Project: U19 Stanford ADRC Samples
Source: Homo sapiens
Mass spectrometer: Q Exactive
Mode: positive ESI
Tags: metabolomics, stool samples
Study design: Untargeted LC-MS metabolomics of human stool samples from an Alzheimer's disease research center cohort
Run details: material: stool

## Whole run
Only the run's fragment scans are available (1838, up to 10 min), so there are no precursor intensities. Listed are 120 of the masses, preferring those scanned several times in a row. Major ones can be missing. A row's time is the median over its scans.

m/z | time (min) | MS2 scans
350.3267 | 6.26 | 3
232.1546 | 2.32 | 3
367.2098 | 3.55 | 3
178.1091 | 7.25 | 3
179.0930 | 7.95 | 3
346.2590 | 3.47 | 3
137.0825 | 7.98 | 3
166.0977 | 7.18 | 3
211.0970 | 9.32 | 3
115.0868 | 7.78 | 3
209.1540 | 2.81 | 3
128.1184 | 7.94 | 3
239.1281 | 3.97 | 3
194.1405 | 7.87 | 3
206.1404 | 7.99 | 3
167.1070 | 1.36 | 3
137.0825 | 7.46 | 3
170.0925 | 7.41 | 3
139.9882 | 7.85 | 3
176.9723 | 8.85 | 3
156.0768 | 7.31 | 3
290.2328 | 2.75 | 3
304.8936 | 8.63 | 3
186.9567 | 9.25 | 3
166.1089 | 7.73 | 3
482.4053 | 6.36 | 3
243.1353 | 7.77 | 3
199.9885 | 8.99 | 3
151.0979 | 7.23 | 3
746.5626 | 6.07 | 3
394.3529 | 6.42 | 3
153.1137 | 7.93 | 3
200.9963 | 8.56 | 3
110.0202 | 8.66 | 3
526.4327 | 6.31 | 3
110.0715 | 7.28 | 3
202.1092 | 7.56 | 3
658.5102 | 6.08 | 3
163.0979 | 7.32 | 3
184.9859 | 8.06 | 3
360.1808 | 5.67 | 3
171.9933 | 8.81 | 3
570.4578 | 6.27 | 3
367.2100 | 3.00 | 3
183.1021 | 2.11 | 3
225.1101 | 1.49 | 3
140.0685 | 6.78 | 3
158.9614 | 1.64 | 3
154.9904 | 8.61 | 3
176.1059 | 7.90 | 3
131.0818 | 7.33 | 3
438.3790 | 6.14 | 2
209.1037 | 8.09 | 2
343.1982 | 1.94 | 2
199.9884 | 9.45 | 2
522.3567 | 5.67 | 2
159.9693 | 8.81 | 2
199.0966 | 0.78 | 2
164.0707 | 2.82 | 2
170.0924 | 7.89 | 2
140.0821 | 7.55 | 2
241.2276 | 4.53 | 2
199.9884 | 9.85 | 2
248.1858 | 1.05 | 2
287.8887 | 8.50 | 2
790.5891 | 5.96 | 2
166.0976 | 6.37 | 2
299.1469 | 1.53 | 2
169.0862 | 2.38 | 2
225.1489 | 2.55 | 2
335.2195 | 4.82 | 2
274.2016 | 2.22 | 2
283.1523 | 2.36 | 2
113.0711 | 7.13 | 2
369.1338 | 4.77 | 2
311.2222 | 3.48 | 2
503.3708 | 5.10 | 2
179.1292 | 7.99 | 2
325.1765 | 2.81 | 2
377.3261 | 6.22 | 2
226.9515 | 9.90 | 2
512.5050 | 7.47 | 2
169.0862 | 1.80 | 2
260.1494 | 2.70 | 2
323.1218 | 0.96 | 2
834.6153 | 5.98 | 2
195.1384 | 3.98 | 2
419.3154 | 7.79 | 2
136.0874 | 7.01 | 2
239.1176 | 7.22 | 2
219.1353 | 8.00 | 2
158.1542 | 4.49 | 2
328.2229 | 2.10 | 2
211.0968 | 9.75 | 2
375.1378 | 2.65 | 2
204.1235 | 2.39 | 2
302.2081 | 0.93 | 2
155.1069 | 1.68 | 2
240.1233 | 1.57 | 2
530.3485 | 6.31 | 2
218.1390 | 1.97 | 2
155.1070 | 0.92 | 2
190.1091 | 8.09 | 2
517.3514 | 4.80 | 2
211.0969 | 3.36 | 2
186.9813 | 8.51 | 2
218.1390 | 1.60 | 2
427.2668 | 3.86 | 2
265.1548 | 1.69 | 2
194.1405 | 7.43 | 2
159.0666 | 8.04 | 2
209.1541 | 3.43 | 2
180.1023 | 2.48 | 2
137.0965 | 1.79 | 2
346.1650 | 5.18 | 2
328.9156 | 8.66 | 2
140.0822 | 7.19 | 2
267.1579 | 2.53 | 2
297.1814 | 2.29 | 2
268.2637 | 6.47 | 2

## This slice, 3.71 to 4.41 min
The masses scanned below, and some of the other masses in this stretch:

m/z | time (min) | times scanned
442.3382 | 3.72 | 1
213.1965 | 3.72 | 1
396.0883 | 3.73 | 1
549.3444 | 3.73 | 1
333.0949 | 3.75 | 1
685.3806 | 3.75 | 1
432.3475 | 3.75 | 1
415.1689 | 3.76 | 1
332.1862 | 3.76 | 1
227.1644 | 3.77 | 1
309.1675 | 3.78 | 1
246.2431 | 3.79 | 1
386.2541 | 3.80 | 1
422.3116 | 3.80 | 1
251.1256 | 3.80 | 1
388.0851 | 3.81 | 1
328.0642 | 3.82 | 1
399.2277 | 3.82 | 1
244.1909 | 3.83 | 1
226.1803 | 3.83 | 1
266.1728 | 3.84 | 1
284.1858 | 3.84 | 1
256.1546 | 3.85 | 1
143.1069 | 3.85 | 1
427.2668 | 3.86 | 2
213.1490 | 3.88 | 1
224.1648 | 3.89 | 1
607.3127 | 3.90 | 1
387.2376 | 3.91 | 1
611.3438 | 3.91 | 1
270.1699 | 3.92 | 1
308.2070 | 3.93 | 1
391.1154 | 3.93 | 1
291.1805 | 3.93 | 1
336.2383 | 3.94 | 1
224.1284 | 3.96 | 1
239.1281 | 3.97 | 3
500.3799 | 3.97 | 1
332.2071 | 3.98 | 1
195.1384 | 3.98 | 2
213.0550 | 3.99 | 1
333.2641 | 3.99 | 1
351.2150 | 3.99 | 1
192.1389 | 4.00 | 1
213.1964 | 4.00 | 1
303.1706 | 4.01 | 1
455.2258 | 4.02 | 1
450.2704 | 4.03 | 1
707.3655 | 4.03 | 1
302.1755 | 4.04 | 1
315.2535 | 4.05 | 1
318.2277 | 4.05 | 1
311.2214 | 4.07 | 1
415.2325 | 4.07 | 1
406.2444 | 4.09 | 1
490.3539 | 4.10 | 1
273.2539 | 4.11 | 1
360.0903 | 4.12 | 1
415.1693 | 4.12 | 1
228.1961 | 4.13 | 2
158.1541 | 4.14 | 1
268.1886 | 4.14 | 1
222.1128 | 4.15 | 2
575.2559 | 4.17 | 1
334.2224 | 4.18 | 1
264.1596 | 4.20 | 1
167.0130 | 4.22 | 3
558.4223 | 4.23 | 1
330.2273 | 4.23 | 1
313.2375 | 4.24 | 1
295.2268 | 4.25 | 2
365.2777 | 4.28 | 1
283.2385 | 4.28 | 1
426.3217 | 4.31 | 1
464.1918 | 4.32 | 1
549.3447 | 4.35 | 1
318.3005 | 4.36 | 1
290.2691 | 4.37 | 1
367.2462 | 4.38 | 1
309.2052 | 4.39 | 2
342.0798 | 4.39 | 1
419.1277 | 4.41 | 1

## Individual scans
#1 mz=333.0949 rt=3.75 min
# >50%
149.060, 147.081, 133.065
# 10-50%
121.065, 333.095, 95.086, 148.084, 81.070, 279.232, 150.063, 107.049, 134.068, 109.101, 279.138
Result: Best ion formula, uncertain: C15H18NaO7+.
Peak assignments:
81.070 = C6H9+
95.086 = C7H11+
107.049 = C7H7O+
109.101 = C8H13+
121.065 = C8H9O+
133.065 = C9H9O+
147.081 = C10H11O+ (C5H7NaO6 lost)
149.060 = C9H9O2+ (C6H9NaO5 lost)
333.095 = C15H18NaO7+ (precursor)

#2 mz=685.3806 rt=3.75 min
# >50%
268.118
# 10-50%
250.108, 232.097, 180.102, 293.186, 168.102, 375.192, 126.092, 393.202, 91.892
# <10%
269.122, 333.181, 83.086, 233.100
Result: Small ions: 126.092 C7H12NO+, 83.086 C6H11+.

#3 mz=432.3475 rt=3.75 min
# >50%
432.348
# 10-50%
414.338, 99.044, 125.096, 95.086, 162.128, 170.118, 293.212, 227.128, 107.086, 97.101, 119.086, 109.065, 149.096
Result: Best ion formula, uncertain: C27H46NO3+.
Peak assignments:
95.086 = C7H11+
97.101 = C7H13+
99.044 = C5H7O2+
107.086 = C8H11+
109.065 = C7H9O+
119.086 = C9H11+
125.096 = C8H13O+
149.096 = C10H13O+
162.128 = C11H16N+
170.118 = C9H16NO2+
293.212 = C18H29O3+ (C9H17N lost)
414.338 = C27H44NO2+ (H2O lost)
432.348 = C27H46NO3+ (precursor)
Ranked candidates for C27H45NO3 [M+H]+:
Peimine, CC1CCC2N(C1)CC1C3CC4C(CC(O)C5CC(O)CCC54C)C3CCC1C2(C)O, p=13%
CC1CCC2C(C)C3CCC4(O)C(CC5C4CC(O)C4CC(O)CCC45C)C3CN2C1, p=8%
something else, p=79%

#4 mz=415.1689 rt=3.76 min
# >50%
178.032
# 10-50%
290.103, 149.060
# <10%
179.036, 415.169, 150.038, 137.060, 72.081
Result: [M+H]+ of C22H26N2O4S. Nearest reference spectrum Diltiazem, c1(C2Sc3ccccc3N(CCN(C)C)C(=O)C2OC(C)=O)ccc(OC)cc1; the fit is partial, so an isomer is as likely.
Peak assignments:
72.081 = C4H10N+
137.060 = C8H9O2+
150.038 = C8H8NS+
178.032 = C9H8NOS+
415.169 = C22H27N2O4S+ (precursor)

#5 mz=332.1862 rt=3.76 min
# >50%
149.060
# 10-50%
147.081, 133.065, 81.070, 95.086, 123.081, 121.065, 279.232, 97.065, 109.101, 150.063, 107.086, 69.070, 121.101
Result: Likely Platyphyllonol, O=C(CCc1ccc(O)cc1)CC(O)CCc1ccc(O)cc1 or a close isomer (C19H22O4, [M+NH4]+).
Peak assignments:
69.070 = C5H9+
81.070 = C6H9+
95.086 = C7H11+
97.065 = C6H9O+
107.086 = C8H11+
109.101 = C8H13+
121.065 = C8H9O+
121.101 = C9H13+
123.081 = C8H11O+
133.065 = C9H9O+ (C10H17NO3 lost)
147.081 = C10H11O+ (C9H15NO3 lost)
149.060 = C9H9O2+ (C10H17NO2 lost)
Ranked candidates for C19H22O4 [M+NH4]+:
Platyphyllonol, O=C(CCc1ccc(O)cc1)CC(O)CCc1ccc(O)cc1, p=18%
O=C(CCc1cccc(O)c1)CC(O)CCc1ccc(O)cc1 (in silico), p=8%
something else, p=74%

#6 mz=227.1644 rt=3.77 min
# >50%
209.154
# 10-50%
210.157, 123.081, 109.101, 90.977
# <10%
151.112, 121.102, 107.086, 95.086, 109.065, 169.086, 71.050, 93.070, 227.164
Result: Ion formula C13H23O3+; adduct and structure open.
Peak assignments:
71.050 = C4H7O+ (C9H16O2 lost)
93.070 = C7H9+ (C6H14O3 lost)
95.086 = C7H11+ (C6H12O3 lost)
107.086 = C8H11+ (C5H12O3 lost)
109.065 = C7H9O+ (C6H14O2 lost)
109.101 = C8H13+ (C5H10O3 lost)
121.102 = C9H13+ (C4H10O3 lost)
123.081 = C8H11O+ (C5H12O2 lost)
151.112 = C10H15O+ (C3H8O2 lost)
169.086 = C9H13O3+ (C4H10 lost)
209.154 = C13H21O2+ (H2O lost)
227.164 = C13H23O3+ (precursor)

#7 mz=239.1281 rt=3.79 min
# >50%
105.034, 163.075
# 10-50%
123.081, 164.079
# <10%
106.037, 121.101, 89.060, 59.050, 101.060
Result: Ion C13H19O4+, likely [M+H]+ of C13H18O4; structure open.
Peak assignments:
59.050 = C3H7O+ (C10H12O3 lost)
89.060 = C4H9O2+ (C9H10O2 lost)
101.060 = C5H9O2+ (C8H10O2 lost)
105.034 = C7H5O+ (C6H14O3 lost)
121.101 = C9H13+ (C4H6O4 lost)
123.081 = C8H11O+ (C5H8O3 lost)
163.075 = C10H11O2+ (C3H8O2 lost)
Ranked candidates for C13H18O4 [M+H]+:
2-[2-(2-methoxyethoxy)ethoxy]-1-phenylethanone, COCCOCCOCC(=O)c1ccccc1, p=14%
1-(2-hydroxypropoxy)propan-2-yl benzoate, CC(O)COCC(C)OC(=O)c1ccccc1, p=9%
something else, p=77%

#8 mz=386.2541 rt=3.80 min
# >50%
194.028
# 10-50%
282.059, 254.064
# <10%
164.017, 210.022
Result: Ion formula C20H36NO6+; adduct and structure open. A better scan would help confirm this. Much of the strong signal is not assigned to this ion.

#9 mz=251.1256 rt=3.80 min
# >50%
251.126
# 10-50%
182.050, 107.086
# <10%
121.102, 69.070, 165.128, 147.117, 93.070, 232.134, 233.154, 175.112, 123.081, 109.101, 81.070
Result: Ion formula C12H20NaO4+; adduct and structure open. Another ion of the same compound would help confirm this.
Peak assignments:
69.070 = C5H9+ (C7H11NaO4 lost)
81.070 = C6H9+ (C6H11NaO4 lost)
93.070 = C7H9+ (C5H11NaO4 lost)
107.086 = C8H11+ (C4H9NaO4 lost)
109.101 = C8H13+ (C4H7NaO4 lost)
121.102 = C9H13+ (C3H7NaO4 lost)
123.081 = C8H11O+ (C4H9NaO3 lost)
147.117 = C11H15+
165.128 = C11H17O+ (CH3NaO3 lost)
175.112 = C12H15O+
251.126 = C12H20NaO4+ (precursor)

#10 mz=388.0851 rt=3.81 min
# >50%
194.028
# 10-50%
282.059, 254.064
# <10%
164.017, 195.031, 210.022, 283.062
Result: Ion C19H18NO6S+, likely [M+H]+ of C19H17NO6S; structure open.
Peak assignments:
164.017 = C8H6NOS+
194.028 = C9H8NO2S+ (C10H10O4 lost)
210.022 = C9H8NO3S+ (C10H10O3 lost)
254.064 = C15H12NOS+ (C4H6O5 lost)
282.059 = C16H12NO2S+ (C3H6O4 lost)

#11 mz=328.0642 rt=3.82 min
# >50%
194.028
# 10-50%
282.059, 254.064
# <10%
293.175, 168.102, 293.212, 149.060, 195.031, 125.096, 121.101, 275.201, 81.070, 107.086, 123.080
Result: Best formula C17H13NO4S as [M+H]+; not identified further.
Peak assignments:
149.060 = C9H9O2+ (C8H5NO2S lost)
194.028 = C9H8NO2S+ (C8H6O2 lost)
254.064 = C15H12NOS+ (C2H2O3 lost)
282.059 = C16H12NO2S+ (CH2O2 lost)

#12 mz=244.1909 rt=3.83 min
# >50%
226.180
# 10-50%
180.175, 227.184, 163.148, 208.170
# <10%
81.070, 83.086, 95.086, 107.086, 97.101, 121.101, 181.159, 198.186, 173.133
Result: Ion C13H26NO3+, likely [M+H]+ of C13H25NO3; structure open.
Peak assignments:
81.070 = C6H9+ (C7H17NO3 lost)
83.086 = C6H11+ (C7H15NO3 lost)
95.086 = C7H11+ (C6H15NO3 lost)
97.101 = C7H13+ (C6H13NO3 lost)
107.086 = C8H11+
121.101 = C9H13+
163.148 = C12H19+
173.133 = C13H17+
180.175 = C12H22N+ (CH2O2 + H2O lost)
181.159 = C12H21O+ (CH5NO2 lost)
198.186 = C12H24NO+ (CH2O2 lost)
208.170 = C13H22NO+ (2 H2O lost)
226.180 = C13H24NO2+ (H2O lost)
Ranked candidates for C13H25NO3 [M+H]+:
13-amino-13-oxotridecanoic acid, NC(=O)CCCCCCCCCCCC(=O)O (in silico), p=21%
something else, p=79%

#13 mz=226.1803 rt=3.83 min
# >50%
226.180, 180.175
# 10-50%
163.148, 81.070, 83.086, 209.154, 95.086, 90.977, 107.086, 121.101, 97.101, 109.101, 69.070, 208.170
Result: Appears at about the same time as scan 12, and together they fit one molecule, C13H25NO3, as [M+H]+ there and [M+H-H2O]+ here. So this ion is probably C13H24NO2+.
Peak assignments:
69.070 = C5H9+ (C8H15NO2 lost)
81.070 = C6H9+ (C7H15NO2 lost)
83.086 = C6H11+ (C7H13NO2 lost)
95.086 = C7H11+ (C6H13NO2 lost)
97.101 = C7H13+ (C6H11NO2 lost)
107.086 = C8H11+ (C5H13NO2 lost)
109.101 = C8H13+ (C5H11NO2 lost)
121.101 = C9H13+ (C4H11NO2 lost)
163.148 = C12H19+ (CH5NO2 lost)
180.175 = C12H22N+ (CH2O2 lost)
226.180 = C13H24NO2+ (precursor)

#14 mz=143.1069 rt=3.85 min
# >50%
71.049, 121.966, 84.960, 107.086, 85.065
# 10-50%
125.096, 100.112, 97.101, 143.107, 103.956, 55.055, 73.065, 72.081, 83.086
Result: Ion formula C8H15O2+; adduct and structure open.
Peak assignments:
55.055 = C4H7+ (C4H8O2 lost)
71.049 = C4H7O+ (C4H8O lost)
73.065 = C4H9O+ (C4H6O lost)
83.086 = C6H11+ (C2H4O2 lost)
85.065 = C5H9O+ (C3H6O lost)
97.101 = C7H13+ (CH2O2 lost)
107.086 = C8H11+ (2 H2O lost)
125.096 = C8H13O+ (H2O lost)
143.107 = C8H15O2+ (precursor)

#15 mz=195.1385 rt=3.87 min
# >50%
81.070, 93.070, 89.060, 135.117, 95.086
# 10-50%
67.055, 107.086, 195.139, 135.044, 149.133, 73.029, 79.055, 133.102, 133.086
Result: Ion formula C12H19O2+; adduct and structure open.
Peak assignments:
67.055 = C5H7+ (C7H12O2 lost)
73.029 = C3H5O2+ (C9H14 lost)
79.055 = C6H7+ (C6H12O2 lost)
81.070 = C6H9+ (C6H10O2 lost)
93.070 = C7H9+ (C5H10O2 lost)
95.086 = C7H11+ (C5H8O2 lost)
107.086 = C8H11+ (C4H8O2 lost)
133.102 = C10H13+ (C2H6O2 lost)
135.117 = C10H15+ (C2H4O2 lost)
149.133 = C11H17+ (CH2O2 lost)
195.139 = C12H19O2+ (precursor)

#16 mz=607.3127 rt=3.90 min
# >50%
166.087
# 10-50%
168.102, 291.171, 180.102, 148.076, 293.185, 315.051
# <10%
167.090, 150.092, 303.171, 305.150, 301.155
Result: Ion formula C33H43N4O7+; adduct and structure open. Class: Tetrapyrroles and derivatives.
Peak assignments:
148.076 = C9H10NO+
150.092 = C9H12NO+
166.087 = C9H12NO2+
168.102 = C9H14NO2+
180.102 = C10H14NO2+
291.171 = C16H23N2O3+
301.155 = C17H21N2O3+
303.171 = C17H23N2O3+
305.150 = C16H21N2O4+

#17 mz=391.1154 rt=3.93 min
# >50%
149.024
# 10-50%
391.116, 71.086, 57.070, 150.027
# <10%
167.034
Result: Ion C21H20NaO6+, likely [M+Na]+ of C21H20O6; structure open.
Peak assignments:
57.070 = C4H9+
71.086 = C5H11+
149.024 = C8H5O3+
167.034 = C8H7O4+
391.116 = C21H20NaO6+ (precursor)
Ranked candidates for C21H20O6 [M+Na]+:
curcumin, COc1cc(C=CC(=O)CC(=O)C=Cc2ccc(O)c(OC)c2)ccc1O, p=18%
something else, p=82%

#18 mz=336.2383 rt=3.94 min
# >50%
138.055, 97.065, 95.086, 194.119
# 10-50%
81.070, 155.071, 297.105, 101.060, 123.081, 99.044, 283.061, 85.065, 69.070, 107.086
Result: Best ion formula, uncertain: C16H34NO6+. This spectrum alone may not be enough to confirm it.
Peak assignments:
69.070 = C5H9+
81.070 = C6H9+
85.065 = C5H9O+
95.086 = C7H11+
97.065 = C6H9O+
99.044 = C5H7O2+
101.060 = C5H9O2+
107.086 = C8H11+
123.081 = C8H11O+
155.071 = C8H11O3+

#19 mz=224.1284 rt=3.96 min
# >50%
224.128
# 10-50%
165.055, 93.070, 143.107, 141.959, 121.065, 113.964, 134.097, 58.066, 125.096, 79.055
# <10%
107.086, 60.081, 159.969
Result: Ion formula C12H18NO3+; adduct and structure open.
Peak assignments:
58.066 = C3H8N+ (C9H10O3 lost)
60.081 = C3H10N+ (C9H8O3 lost)
79.055 = C6H7+ (C6H11NO3 lost)
93.070 = C7H9+ (C5H9NO3 lost)
107.086 = C8H11+ (C4H7NO3 lost)
121.065 = C8H9O+ (C4H9NO2 lost)
125.096 = C8H13O+ (C4H5NO2 lost)
134.097 = C9H12N+ (C3H6O3 lost)
143.107 = C8H15O2+ (C4H3NO lost)
165.055 = C9H9O3+ (C3H9N lost)
224.128 = C12H18NO3+ (precursor)

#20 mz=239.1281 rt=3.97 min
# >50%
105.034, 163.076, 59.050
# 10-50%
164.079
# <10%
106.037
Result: Ion C13H19O4+, likely [M+H]+ of C13H18O4; structure open.
Peak assignments:
59.050 = C3H7O+ (C10H12O3 lost)
105.034 = C7H5O+ (C6H14O3 lost)
163.076 = C10H11O2+ (C3H8O2 lost)
Ranked candidates for C13H18O4 [M+H]+:
2-[2-(2-methoxyethoxy)ethoxy]-1-phenylethanone, COCCOCCOCC(=O)c1ccccc1, p=14%
1-(2-hydroxypropoxy)propan-2-yl benzoate, CC(O)COCC(C)OC(=O)c1ccccc1, p=9%
something else, p=77%

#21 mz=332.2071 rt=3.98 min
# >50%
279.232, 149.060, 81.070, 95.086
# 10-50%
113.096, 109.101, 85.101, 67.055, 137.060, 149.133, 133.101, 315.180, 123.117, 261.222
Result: Best ion formula, uncertain: C16H30NO6+. A better scan would help confirm this.
Peak assignments:
67.055 = C5H7+
81.070 = C6H9+
85.101 = C6H13+
95.086 = C7H11+
109.101 = C8H13+
113.096 = C7H13O+
123.117 = C9H15+
133.101 = C10H13+
137.060 = C8H9O2+
149.060 = C9H9O2+
149.133 = C11H17+ (C5H13NO6 lost)
315.180 = C16H27O6+ (NH3 lost)

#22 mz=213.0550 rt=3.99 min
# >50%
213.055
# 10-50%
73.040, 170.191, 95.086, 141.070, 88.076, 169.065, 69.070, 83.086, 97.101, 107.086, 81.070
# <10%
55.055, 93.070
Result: Best ion formula, uncertain: C13H9O3+. This spectrum alone may not be enough to confirm it.

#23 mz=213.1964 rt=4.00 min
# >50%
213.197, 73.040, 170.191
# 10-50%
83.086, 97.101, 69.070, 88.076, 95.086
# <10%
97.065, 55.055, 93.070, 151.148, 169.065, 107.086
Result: Ion C12H25N2O+, likely [M+H]+ of C12H24N2O; structure open.
Peak assignments:
55.055 = C4H7+ (C8H18N2O lost)
69.070 = C5H9+ (C7H16N2O lost)
73.040 = C2H5N2O+ (C10H20 lost)
83.086 = C6H11+ (C6H14N2O lost)
88.076 = C4H10NO+ (C8H15N lost)
93.070 = C7H9+
95.086 = C7H11+ (C5H14N2O lost)
97.065 = C6H9O+ (C6H16N2 lost)
97.101 = C7H13+ (C5H12N2O lost)
107.086 = C8H11+
151.148 = C11H19+ (CH6N2O lost)
170.191 = C11H24N+ (HNCO lost)
213.197 = C12H25N2O+ (precursor)
Ranked candidates for C12H24N2O [M+H]+:
C=CCCCCCCCCCNC(N)=O (in silico), p=20%
something else, p=80%

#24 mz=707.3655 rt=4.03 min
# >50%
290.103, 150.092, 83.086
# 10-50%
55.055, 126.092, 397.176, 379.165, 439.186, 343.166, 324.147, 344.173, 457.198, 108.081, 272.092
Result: Small ions: 150.092 C9H12NO+, 126.092 C7H12NO+, 108.081 C7H10N+, 83.086 C6H11+, 55.055 C4H7+.

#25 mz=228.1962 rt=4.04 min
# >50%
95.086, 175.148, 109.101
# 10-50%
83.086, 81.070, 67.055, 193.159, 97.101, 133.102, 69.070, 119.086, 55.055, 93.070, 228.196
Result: Ion formula C13H26NO2+; adduct and structure open.
Peak assignments:
55.055 = C4H7+ (C9H19NO2 lost)
67.055 = C5H7+ (C8H19NO2 lost)
69.070 = C5H9+ (C8H17NO2 lost)
81.070 = C6H9+ (C7H17NO2 lost)
83.086 = C6H11+ (C7H15NO2 lost)
93.070 = C7H9+
95.086 = C7H11+ (C6H15NO2 lost)
97.101 = C7H13+ (C6H13NO2 lost)
109.101 = C8H13+ (C5H13NO2 lost)
119.086 = C9H11+
133.102 = C10H13+
175.148 = C13H19+ (2 H2O + NH3 lost)
193.159 = C13H21O+ (H2O + NH3 lost)
228.196 = C13H26NO2+ (precursor)

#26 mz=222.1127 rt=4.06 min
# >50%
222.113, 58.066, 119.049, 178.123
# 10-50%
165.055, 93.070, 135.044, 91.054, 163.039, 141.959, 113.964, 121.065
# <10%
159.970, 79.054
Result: Ion formula C12H16NO3+; adduct and structure open.
Peak assignments:
58.066 = C3H8N+ (C9H8O3 lost)
79.054 = C6H7+ (C6H9NO3 lost)
91.054 = C7H7+ (C5H9NO3 lost)
93.070 = C7H9+ (C5H7NO3 lost)
119.049 = C8H7O+ (C4H9NO2 lost)
121.065 = C8H9O+ (C4H7NO2 lost)
135.044 = C8H7O2+ (C4H9NO lost)
163.039 = C9H7O3+ (C3H9N lost)
165.055 = C9H9O3+ (C3H7N lost)
178.123 = C11H16NO+ (CO2 lost)
222.113 = C12H16NO3+ (precursor)

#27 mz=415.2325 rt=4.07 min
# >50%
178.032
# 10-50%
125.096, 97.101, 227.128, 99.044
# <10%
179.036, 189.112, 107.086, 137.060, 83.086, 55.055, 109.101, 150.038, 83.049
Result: Best ion formula, uncertain: C21H35O8+. A better scan would help confirm this. Much of the strong signal is not assigned to this ion.

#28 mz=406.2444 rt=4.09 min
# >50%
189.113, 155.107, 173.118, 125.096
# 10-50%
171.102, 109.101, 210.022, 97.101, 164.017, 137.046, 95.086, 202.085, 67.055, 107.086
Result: Ion C19H36NO8+, likely [M+NH4]+ of C19H32O8; structure open. A better scan would help confirm this.
Peak assignments:
67.055 = C5H7+
95.086 = C7H11+
97.101 = C7H13+
107.086 = C8H11+
109.101 = C8H13+
125.096 = C8H13O+
155.107 = C9H15O2+
171.102 = C9H15O3+
173.118 = C9H17O3+
189.113 = C9H17O4+
Ranked candidates for C19H32O8 [M+NH4]+:
9-(8-carboxyoctanoyloxymethoxy)-9-oxononanoic acid, O=C(O)CCCCCCCC(=O)OCOC(=O)CCCCCCCC(=O)O, p=16%
O=C(O)CCCCCCCC(=O)OC(CCCCCCCC(=O)O)C(=O)O (in silico), p=3%
something else, p=81%

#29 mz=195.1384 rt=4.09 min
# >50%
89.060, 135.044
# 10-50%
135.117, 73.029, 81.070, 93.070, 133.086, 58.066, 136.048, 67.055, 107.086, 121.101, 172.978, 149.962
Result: Ion formula C12H19O2+; adduct and structure open.
Peak assignments:
67.055 = C5H7+ (C7H12O2 lost)
73.029 = C3H5O2+ (C9H14 lost)
81.070 = C6H9+ (C6H10O2 lost)
93.070 = C7H9+ (C5H10O2 lost)
107.086 = C8H11+ (C4H8O2 lost)
121.101 = C9H13+ (C3H6O2 lost)
135.117 = C10H15+ (C2H4O2 lost)

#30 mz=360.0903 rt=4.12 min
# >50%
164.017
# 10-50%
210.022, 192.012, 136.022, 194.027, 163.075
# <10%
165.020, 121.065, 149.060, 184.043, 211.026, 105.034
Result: [M+H]+ of C18H17NO5S; best candidate, uncertain: COc1ccc(C2Sc3ccccc3N(CC(=O)O)C(=O)C2O)cc1. Class: Benzothiazepines.
Peak assignments:
105.034 = C7H5O+
121.065 = C8H9O+
136.022 = C7H6NS+
149.060 = C9H9O2+
163.075 = C10H11O2+ (C8H7NO3S lost)
164.017 = C8H6NOS+ (C10H12O4 lost)
184.043 = C8H10NO2S+ (C10H8O3 lost)
192.012 = C9H6NO2S+ (C9H12O3 lost)
194.027 = C9H8NO2S+ (C9H10O3 lost)
210.022 = C9H8NO3S+ (C9H10O2 lost)
Ranked candidates for C18H17NO5S [M+H]+:
COc1ccc(C2Sc3ccccc3N(CC(=O)O)C(=O)C2O)cc1, p=66%
something else, p=34%

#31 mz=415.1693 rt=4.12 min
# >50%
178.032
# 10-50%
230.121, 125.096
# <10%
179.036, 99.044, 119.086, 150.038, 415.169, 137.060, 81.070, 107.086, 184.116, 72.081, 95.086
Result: Likely Diltiazem, COc1ccc(C2Sc3ccccc3N(CCN(C)C)C(=O)C2OC(C)=O)cc1 (C22H26N2O4S, [M+H]+).
Peak assignments:
72.081 = C4H10N+ (piece *CCN(C)C)
81.070 = C6H9+
95.086 = C7H11+
99.044 = C5H7O2+
107.086 = C8H11+
119.086 = C9H11+
125.096 = C8H13O+
137.060 = C8H9O2+
150.038 = C8H8NS+
178.032 = C9H8NOS+
184.116 = C10H18NS+
230.121 = C11H20NO2S+ (C11H7NO2 lost)
415.169 = C22H27N2O4S+ (precursor)
Ranked candidates for C22H26N2O4S [M+H]+:
Diltiazem, COc1ccc(C2Sc3ccccc3N(CCN(C)C)C(=O)C2OC(C)=O)cc1, p=77%
COc1ccc(C2Sc3ccccc3N(C(C)N(C)C)C(=O)C2OC(C)=O)cc1, p=7%
COc1ccc(C2(OC(C)=O)CC(=O)N(CCN(C)C)c3ccccc3S2)cc1, p=4%
COc1ccc(C2CC(=O)N(CCN(C)C)c3ccccc3S2)c(OC(C)=O)c1, p=3%
something else, p=9%

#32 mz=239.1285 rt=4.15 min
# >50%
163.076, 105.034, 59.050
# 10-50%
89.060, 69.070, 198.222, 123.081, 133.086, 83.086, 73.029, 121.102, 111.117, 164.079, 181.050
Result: Ion C13H19O4+, likely [M+H]+ of C13H18O4; structure open.
Peak assignments:
59.050 = C3H7O+ (C10H12O3 lost)
69.070 = C5H9+ (C8H10O4 lost)
73.029 = C3H5O2+ (C10H14O2 lost)
83.086 = C6H11+ (C7H8O4 lost)
89.060 = C4H9O2+ (C9H10O2 lost)
105.034 = C7H5O+ (C6H14O3 lost)
111.117 = C8H15+ (C5H4O4 lost)
121.102 = C9H13+ (C4H6O4 lost)
123.081 = C8H11O+ (C5H8O3 lost)
133.086 = C6H13O3+ (C7H6O lost)
163.076 = C10H11O2+ (C3H8O2 lost)
181.050 = C9H9O4+ (C4H10 lost)

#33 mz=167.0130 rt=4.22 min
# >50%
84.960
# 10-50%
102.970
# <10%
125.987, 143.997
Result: Reads as inorganic or metal-containing ion.

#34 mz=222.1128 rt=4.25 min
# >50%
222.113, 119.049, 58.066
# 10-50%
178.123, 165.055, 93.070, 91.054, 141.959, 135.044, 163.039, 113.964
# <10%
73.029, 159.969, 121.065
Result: Ion formula C12H16NO3+; adduct and structure open.
Peak assignments:
58.066 = C3H8N+ (C9H8O3 lost)
73.029 = C3H5O2+ (C9H11NO lost)
91.054 = C7H7+ (C5H9NO3 lost)
93.070 = C7H9+ (C5H7NO3 lost)
119.049 = C8H7O+ (C4H9NO2 lost)
121.065 = C8H9O+ (C4H7NO2 lost)
135.044 = C8H7O2+ (C4H9NO lost)
163.039 = C9H7O3+ (C3H9N lost)
165.055 = C9H9O3+ (C3H7N lost)
178.123 = C11H16NO+ (CO2 lost)
222.113 = C12H16NO3+ (precursor)

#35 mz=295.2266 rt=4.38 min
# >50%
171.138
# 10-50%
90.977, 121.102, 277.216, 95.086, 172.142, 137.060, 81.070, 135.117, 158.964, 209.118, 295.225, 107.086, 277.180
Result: Ion formula C18H31O3+; adduct and structure open.
Peak assignments:
81.070 = C6H9+
95.086 = C7H11+
107.086 = C8H11+ (C10H20O3 lost)
121.102 = C9H13+ (C9H18O3 lost)
135.117 = C10H15+ (C8H16O3 lost)
137.060 = C8H9O2+ (C10H22O lost)
171.138 = C10H19O2+ (C8H12O lost)
209.118 = C12H17O3+ (C6H14 lost)
277.216 = C18H29O2+ (H2O lost)
295.225 = C18H31O3+ (precursor)

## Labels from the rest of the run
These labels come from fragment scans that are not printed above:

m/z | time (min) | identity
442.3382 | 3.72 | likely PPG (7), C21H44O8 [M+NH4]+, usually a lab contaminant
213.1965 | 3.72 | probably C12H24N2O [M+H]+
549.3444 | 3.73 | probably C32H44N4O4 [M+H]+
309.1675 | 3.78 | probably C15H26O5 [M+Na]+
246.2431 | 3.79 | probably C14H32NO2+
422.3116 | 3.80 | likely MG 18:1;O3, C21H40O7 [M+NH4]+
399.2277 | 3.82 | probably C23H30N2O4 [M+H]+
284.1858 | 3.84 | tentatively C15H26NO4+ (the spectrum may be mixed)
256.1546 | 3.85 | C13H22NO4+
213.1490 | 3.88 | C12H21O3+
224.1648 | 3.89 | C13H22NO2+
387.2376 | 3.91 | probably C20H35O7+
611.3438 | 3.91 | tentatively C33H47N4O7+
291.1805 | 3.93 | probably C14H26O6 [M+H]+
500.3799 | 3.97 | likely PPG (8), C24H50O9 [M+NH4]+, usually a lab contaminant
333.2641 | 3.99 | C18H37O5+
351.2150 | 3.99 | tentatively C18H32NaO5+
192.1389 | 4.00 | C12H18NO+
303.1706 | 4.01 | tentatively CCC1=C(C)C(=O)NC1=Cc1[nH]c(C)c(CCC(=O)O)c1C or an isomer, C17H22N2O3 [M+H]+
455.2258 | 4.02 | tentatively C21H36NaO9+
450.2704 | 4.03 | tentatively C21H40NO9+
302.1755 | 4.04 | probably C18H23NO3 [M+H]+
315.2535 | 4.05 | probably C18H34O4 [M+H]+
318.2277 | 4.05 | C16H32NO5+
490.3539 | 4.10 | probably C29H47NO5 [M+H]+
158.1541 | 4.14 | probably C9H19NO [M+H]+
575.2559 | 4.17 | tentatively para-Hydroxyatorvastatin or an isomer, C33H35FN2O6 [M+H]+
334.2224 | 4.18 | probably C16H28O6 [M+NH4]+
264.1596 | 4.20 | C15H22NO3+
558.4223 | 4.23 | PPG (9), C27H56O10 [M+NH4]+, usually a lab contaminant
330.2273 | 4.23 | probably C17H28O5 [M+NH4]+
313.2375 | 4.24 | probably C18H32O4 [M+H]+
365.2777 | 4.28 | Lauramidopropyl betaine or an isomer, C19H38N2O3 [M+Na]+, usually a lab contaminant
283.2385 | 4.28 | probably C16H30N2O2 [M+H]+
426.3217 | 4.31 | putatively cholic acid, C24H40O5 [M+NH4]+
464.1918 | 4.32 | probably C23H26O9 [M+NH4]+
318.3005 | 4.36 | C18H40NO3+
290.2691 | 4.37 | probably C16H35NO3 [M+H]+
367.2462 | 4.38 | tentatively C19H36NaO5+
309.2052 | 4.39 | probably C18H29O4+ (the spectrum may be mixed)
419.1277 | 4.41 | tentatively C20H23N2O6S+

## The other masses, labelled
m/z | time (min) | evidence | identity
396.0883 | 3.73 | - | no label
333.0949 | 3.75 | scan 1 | tentatively C15H18NaO7+
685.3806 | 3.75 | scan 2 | no label
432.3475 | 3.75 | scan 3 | tentatively C27H46NO3+
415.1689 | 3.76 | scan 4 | tentatively Diltiazem or an isomer, C22H26N2O4S [M+H]+
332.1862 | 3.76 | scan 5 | likely Platyphyllonol or an isomer, C19H22O4 [M+NH4]+
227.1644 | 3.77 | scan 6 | C13H23O3+
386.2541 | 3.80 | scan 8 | probably C20H36NO6+ (the spectrum may be mixed)
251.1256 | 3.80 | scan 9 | probably C12H20NaO4+
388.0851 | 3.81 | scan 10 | probably C19H17NO6S [M+H]+
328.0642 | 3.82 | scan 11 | probably C17H13NO4S [M+H]+
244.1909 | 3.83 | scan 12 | probably C13H25NO3 [M+H]+
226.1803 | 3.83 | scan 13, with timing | probably [M+H-H2O]+ of the molecule that gives 244.1909 (C13H25NO3)
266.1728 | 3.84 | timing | probably [M+Na]+ of the molecule that gives 244.1909 (C13H25NO3)
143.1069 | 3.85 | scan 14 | C8H15O2+
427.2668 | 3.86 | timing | probably [M+Na]+ of the molecule that gives 422.3116 (likely MG 18:1;O3)
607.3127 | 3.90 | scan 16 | C33H43N4O7+
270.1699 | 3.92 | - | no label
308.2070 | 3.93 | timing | probably [M+NH4]+ of the molecule that gives 291.1805 (C14H26O6)
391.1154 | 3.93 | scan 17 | probably C21H20O6 [M+Na]+
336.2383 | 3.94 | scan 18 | tentatively C16H34NO6+
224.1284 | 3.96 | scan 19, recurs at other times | C12H18NO3+ (perhaps background, or a peak's tail)
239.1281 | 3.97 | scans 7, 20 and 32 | probably C13H18O4 [M+H]+
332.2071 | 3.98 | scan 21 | tentatively C16H30NO6+
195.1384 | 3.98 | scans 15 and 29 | C12H19O2+
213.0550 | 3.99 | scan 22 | tentatively C13H9O3+
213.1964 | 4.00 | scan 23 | probably C12H24N2O [M+H]+
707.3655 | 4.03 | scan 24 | no label
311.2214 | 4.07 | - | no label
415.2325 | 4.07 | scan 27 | tentatively C21H35O8+ (the spectrum may be mixed)
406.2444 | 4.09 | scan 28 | probably C19H32O8 [M+NH4]+
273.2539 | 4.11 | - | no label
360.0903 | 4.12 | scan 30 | tentatively COc1ccc(C2Sc3ccccc3N(CC(=O)O)C(=O)C2O)cc1, C18H17NO5S [M+H]+
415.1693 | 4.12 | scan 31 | likely Diltiazem, C22H26N2O4S [M+H]+
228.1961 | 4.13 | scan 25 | C13H26NO2+
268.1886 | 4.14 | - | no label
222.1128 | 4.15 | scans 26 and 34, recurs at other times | C12H16NO3+ (perhaps background, or a peak's tail)
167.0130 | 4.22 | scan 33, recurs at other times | probably an inorganic or metal-containing ion (perhaps background, or a peak's tail)
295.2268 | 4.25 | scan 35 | C18H31O3+
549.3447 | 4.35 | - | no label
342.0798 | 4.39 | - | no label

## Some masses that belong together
- At 3.80 min, 2 masses probably come from one molecule, likely MG 18:1;O3 (C21H40O7): 422.3116 [M+NH4]+ and 427.2668 [M+Na]+.
- At 3.83 min, 3 masses probably come from one molecule, C13H25NO3: 244.1909 [M+H]+, 266.1728 [M+Na]+ and 226.1803 [M+H-H2O]+.
- At 3.93 min, 2 masses probably come from one molecule, C14H26O6: 291.1805 [M+H]+ and 308.2070 [M+NH4]+.